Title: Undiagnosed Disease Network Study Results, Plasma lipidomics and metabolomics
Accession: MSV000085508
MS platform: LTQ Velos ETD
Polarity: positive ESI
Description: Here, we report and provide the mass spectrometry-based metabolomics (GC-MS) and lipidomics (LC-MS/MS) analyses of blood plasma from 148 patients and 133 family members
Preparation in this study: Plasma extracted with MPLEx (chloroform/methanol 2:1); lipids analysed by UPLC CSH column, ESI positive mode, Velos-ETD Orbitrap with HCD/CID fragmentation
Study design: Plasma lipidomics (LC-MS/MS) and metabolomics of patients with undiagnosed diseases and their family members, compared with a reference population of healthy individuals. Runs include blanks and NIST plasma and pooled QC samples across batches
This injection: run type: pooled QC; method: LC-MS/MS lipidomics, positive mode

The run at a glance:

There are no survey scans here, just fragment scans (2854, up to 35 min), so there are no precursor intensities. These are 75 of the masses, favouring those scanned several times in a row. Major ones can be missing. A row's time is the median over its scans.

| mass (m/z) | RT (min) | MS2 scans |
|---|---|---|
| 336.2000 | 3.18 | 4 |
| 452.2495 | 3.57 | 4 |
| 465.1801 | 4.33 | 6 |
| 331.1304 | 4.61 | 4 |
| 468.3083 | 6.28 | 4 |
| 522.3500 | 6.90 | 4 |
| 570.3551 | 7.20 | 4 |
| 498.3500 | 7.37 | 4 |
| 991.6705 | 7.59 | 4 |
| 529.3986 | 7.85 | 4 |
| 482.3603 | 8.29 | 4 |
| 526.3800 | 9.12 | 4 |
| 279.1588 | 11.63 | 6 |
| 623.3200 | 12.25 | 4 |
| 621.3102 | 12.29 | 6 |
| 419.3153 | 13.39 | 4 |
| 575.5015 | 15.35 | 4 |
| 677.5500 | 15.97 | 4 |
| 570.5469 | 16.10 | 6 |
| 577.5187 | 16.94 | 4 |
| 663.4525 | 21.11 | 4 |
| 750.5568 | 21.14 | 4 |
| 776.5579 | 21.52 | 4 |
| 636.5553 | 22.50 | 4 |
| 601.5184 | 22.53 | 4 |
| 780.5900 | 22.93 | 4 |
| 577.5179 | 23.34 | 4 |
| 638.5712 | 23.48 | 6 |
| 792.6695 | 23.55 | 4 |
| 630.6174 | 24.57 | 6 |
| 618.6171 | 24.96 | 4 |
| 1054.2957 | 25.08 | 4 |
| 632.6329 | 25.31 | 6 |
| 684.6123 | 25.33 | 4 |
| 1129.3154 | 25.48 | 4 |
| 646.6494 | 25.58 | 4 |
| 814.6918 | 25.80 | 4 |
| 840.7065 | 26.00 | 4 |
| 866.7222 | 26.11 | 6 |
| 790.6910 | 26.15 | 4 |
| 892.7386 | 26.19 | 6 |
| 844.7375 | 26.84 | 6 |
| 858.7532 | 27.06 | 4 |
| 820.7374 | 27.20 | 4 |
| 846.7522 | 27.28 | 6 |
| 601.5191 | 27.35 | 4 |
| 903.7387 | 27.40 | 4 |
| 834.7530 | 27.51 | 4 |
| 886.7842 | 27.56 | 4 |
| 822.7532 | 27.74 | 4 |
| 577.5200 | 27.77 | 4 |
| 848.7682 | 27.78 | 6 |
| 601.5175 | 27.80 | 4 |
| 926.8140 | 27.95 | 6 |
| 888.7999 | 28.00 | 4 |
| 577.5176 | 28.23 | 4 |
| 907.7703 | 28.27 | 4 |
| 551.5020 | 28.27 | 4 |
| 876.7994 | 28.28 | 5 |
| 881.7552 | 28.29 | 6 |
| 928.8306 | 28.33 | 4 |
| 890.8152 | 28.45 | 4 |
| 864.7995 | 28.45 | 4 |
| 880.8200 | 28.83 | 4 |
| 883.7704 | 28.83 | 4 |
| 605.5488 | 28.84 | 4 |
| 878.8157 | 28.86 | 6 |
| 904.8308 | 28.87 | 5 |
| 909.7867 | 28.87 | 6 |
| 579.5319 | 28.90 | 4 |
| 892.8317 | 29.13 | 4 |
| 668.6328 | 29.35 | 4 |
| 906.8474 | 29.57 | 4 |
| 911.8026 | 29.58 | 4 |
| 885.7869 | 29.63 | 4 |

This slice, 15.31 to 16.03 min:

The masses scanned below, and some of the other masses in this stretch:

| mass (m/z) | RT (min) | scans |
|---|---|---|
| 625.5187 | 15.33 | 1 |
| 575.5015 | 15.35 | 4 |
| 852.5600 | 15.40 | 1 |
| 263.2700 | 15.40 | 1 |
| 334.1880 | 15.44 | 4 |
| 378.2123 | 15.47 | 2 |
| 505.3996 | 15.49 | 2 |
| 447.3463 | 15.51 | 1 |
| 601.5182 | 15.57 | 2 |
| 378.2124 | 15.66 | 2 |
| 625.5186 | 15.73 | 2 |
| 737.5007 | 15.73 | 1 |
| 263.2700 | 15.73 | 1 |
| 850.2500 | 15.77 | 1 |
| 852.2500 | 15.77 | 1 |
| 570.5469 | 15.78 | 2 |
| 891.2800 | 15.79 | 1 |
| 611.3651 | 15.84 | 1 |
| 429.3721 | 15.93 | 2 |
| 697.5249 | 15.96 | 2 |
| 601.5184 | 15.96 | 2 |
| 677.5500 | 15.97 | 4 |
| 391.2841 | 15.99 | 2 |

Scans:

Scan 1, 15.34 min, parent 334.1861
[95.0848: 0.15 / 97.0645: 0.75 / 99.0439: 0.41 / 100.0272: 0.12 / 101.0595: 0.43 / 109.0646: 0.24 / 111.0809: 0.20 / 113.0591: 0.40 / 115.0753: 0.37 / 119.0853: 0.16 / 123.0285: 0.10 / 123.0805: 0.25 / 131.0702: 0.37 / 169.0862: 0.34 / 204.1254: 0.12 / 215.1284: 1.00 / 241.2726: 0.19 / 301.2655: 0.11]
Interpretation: Tentative composition C15H28NO7+. This scan alone may not settle the call. Estimated probability 0.73.
Peak formulas, by exact mass: 215.1284 C11H19O4+; 169.0862 C9H13O3+; 131.0702 C6H11O3+; 123.0805 C8H11O+; 123.0285 C3H7O5+; 119.0853 C9H11+; 115.0753 C6H11O2+; 113.0591 C6H9O2+; 111.0809 C7H11O+; 109.0646 C7H9O+; 101.0595 C5H9O2+; 99.0439 C5H7O2+; 97.0645 C6H9O+; 95.0848 C7H11+

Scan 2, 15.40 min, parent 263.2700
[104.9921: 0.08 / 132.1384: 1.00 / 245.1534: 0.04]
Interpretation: Tentative composition C14H35N2O2+. Estimated probability 0.74.
Peak formulas, by exact mass: 132.1384 C7H18NO+

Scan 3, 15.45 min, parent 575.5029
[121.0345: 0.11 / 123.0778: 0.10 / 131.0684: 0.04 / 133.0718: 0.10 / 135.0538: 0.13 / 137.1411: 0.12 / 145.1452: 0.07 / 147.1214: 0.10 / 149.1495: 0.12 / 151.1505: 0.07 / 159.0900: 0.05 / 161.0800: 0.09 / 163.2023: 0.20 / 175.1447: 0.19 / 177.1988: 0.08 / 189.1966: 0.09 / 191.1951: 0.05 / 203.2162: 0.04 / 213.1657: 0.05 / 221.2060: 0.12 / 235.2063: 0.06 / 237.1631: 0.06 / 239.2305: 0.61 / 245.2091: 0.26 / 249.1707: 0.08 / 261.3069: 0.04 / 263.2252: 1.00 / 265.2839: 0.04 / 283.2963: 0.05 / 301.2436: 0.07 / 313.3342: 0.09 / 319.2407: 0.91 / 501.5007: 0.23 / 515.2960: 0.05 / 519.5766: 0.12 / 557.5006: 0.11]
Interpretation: Composition C37H67O4+; not identified further. This scan alone may not settle the call. Some main peaks are unassigned, so the spectrum may be mixed.

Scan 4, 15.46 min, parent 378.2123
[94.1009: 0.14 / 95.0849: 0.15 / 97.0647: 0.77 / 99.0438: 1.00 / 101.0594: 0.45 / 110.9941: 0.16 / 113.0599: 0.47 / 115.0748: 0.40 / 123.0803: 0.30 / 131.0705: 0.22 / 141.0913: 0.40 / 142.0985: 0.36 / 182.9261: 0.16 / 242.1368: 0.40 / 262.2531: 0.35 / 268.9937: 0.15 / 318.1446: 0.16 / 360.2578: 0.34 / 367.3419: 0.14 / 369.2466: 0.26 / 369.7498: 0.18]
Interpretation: Fragments with one fitting formula: 141.0913 C8H13O2+, 131.0705 C6H11O3+, 123.0803 C8H11O+, 113.0599 C6H9O2+, 101.0594 C5H9O2+, 99.0438 C5H7O2+, 97.0647 C6H9O+, 95.0849 C7H11+. Ranked ion formulas (unconfirmed): C17H32NO8+ 0.40. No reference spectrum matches.

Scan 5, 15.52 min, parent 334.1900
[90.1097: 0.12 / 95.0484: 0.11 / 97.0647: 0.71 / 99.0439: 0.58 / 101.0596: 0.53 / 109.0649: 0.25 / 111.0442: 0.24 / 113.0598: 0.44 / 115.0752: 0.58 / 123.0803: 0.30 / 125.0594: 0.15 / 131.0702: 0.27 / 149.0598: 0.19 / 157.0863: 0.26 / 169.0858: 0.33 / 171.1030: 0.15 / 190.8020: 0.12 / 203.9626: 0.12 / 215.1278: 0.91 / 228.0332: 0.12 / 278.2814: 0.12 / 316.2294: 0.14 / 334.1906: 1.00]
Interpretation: Fragments with one fitting formula: 157.0863 C8H13O3+, 131.0702 C6H11O3+, 125.0594 C7H9O2+, 123.0803 C8H11O+, 115.0752 C6H11O2+, 113.0598 C6H9O2+, 111.0442 C6H7O2+, 109.0649 C7H9O+, 101.0596 C5H9O2+, 99.0439 C5H7O2+, 97.0647 C6H9O+. No confident formula. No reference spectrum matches.

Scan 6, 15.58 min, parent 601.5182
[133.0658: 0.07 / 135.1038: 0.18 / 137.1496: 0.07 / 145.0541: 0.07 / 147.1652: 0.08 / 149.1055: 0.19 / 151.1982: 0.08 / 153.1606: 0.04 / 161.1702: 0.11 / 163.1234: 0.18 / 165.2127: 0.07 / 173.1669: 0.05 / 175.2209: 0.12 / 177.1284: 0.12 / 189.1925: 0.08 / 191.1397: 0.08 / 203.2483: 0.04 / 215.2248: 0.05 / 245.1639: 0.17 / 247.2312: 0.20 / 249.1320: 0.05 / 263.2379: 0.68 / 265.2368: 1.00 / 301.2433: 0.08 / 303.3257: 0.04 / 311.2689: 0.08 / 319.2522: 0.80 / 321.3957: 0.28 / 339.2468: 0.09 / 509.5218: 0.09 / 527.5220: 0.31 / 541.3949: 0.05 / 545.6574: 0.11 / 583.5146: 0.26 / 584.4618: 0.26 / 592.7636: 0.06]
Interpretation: Tentative composition C39H69O4+. Some main peaks are unassigned, so the spectrum may be mixed.

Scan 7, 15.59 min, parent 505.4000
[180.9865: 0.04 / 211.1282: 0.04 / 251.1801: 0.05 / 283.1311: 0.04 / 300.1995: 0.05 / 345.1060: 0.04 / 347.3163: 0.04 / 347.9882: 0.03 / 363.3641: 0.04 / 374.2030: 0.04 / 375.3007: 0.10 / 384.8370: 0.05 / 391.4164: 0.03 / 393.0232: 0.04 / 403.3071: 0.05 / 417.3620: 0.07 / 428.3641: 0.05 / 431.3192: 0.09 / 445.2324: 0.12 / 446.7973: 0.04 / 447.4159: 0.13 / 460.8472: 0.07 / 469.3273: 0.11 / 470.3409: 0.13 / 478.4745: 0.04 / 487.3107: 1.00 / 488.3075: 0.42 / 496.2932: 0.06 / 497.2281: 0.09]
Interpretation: Tentative composition C30H53N2O4+. This scan alone may not settle the call. Some main peaks are unassigned, so the spectrum may be mixed.

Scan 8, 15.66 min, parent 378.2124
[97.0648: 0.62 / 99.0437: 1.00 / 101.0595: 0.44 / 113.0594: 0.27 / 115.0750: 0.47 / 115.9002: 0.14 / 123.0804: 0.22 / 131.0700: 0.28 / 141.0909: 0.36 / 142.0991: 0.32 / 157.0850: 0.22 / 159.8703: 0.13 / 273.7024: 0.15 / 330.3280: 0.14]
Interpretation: Ranked ion formulas (unconfirmed): C17H32NO8+ 0.52; C18H36NO3S2+ 0.16. If right, neutral C17H28O8, [M+NH4]+. Under C17H32NO8+: peaks explained: 157.0850 C8H13O3+, 141.0909 C8H13O2+, 131.0700 C6H11O3+, 123.0804 C8H11O+, 115.0750 C6H11O2+, 113.0594 C6H9O2+, 101.0595 C5H9O2+, 99.0437 C5H7O2+, 97.0648 C6H9O+. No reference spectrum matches.

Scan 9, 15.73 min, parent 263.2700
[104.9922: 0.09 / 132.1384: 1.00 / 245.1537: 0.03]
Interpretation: Tentative composition C14H35N2O2+. Estimated probability 0.74.
Peak formulas, by exact mass: 132.1384 C7H18NO+

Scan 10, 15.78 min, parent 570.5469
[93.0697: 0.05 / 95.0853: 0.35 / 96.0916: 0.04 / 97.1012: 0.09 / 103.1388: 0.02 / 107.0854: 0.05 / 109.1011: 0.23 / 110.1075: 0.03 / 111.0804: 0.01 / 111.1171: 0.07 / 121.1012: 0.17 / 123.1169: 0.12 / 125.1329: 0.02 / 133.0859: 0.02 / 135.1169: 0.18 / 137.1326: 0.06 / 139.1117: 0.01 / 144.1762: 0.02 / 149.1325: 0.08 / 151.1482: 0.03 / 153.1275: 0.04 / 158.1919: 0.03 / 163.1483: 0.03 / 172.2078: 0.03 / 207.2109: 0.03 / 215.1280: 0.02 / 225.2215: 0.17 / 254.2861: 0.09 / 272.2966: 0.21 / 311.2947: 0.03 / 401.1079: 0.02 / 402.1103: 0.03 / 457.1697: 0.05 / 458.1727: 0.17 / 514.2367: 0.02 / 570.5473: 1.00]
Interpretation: Fragments with one fitting formula: 163.1483 C12H19+, 153.1275 C10H17O+, 151.1482 C11H19+, 149.1325 C11H17+, 137.1326 C10H17+, 135.1169 C10H15+, 133.0859 C6H13O3+, 125.1329 C9H17+, 123.1169 C9H15+, 121.1012 C9H13+, 111.1171 C8H15+, 109.1011 C8H13+, 107.0854 C8H11+, 97.1012 C7H13+, 95.0853 C7H11+, 93.0697 C7H9+. No confident formula. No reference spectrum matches.

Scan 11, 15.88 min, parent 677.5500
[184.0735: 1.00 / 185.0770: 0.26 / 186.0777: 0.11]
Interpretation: Reads as inorganic or metal-containing ion. This scan alone may not settle the call. Estimated probability 0.78.

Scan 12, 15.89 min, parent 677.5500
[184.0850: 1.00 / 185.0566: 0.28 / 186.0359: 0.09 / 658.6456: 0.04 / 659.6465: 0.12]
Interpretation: Reads as inorganic or metal-containing ion. This scan alone may not settle the call. Estimated probability 0.78.

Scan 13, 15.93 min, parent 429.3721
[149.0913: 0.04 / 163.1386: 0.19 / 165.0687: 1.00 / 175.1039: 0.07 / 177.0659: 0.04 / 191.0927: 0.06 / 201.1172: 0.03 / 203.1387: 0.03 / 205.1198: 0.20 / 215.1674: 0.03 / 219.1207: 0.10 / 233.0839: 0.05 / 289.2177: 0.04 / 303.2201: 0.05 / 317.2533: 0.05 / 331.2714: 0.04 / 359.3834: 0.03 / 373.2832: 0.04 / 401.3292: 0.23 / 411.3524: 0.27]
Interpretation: Composition C29H49O2+; not identified further. This scan alone may not settle the call.

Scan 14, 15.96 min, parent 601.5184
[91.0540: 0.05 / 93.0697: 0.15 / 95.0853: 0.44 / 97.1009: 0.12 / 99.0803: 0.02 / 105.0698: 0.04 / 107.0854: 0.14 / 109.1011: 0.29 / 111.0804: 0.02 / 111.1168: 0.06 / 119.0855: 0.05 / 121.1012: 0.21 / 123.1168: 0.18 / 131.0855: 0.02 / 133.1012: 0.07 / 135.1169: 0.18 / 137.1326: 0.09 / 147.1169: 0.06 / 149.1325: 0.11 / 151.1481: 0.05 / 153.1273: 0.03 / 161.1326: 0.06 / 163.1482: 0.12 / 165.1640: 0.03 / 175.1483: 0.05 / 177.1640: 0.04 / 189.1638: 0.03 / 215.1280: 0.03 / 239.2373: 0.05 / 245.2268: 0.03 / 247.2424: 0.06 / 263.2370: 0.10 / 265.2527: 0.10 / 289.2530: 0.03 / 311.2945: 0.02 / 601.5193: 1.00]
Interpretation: Ion C39H69O4+, likely [M+H-H2O]+ of C39H70O5; structure open. Estimated probability 0.83.
Peak formulas, by exact mass: 601.5193 C39H69O4+ (precursor); 311.2945 C20H39O2+; 289.2530 C20H33O+; 265.2527 C18H33O+; 263.2370 C18H31O+; 247.2424 C18H31+; 245.2268 C18H29+; 239.2373 C16H31O+; 215.1280 C11H19O4+; 189.1638 C14H21+; 177.1640 C13H21+; 175.1483 C13H19+; 165.1640 C12H21+; 163.1482 C12H19+; 161.1326 C12H17+; 153.1273 C10H17O+; 151.1481 C11H19+; 149.1325 C11H17+; 147.1169 C11H15+; 137.1326 C10H17+; 135.1169 C10H15+; 133.1012 C10H13+; 131.0855 C10H11+; 123.1168 C9H15+; 121.1012 C9H13+; 119.0855 C9H11+; 111.1168 C8H15+; 111.0804 C7H11O+; 109.1011 C8H13+; 107.0854 C8H11+; 105.0698 C8H9+; 99.0803 C6H11O+; 97.1009 C7H13+; 95.0853 C7H11+; 93.0697 C7H9+; 91.0540 C7H7+

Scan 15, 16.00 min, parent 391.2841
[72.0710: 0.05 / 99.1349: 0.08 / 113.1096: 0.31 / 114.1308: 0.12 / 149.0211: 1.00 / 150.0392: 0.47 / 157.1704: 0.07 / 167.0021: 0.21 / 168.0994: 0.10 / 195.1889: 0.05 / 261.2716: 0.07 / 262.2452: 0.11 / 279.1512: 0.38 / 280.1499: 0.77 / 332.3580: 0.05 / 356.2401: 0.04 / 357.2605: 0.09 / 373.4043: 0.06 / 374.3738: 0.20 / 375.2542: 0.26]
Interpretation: Tentative composition C24H39O4+. Some main peaks are unassigned, so the spectrum may be mixed.

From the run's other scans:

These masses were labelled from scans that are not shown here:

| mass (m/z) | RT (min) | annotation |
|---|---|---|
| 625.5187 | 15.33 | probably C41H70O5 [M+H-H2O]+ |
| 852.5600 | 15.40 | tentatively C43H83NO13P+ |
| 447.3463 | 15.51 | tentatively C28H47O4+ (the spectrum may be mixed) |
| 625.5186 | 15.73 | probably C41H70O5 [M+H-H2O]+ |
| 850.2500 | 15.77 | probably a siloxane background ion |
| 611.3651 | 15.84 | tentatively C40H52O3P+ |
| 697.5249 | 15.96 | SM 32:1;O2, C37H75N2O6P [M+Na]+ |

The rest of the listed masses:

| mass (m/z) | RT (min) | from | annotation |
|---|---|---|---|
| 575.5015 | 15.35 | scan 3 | probably C37H67O4+ (the spectrum may be mixed) |
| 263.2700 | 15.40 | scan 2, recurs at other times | tentatively C14H35N2O2+ (perhaps background, or a peak's tail) |
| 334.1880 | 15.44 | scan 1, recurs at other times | tentatively C15H28NO7+ (perhaps background, or a peak's tail) |
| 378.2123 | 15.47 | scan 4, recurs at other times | no label (perhaps background, or a peak's tail) |
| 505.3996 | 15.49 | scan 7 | tentatively C30H53N2O4+ (the spectrum may be mixed) |
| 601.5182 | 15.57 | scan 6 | tentatively C39H69O4+ (the spectrum may be mixed) |
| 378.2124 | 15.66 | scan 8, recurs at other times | no label (perhaps background, or a peak's tail) |
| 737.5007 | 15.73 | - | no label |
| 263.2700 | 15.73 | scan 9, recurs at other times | tentatively C14H35N2O2+ (perhaps background, or a peak's tail) |
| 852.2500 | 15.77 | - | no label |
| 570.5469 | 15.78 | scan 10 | no label |
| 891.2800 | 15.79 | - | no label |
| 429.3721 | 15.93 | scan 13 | probably C29H49O2+ |
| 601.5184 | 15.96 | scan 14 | probably C39H70O5 [M+H-H2O]+ |
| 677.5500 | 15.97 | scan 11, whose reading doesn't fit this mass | no label |
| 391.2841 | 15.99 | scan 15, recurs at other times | tentatively C24H39O4+ (the spectrum may be mixed) (perhaps background, or a peak's tail) |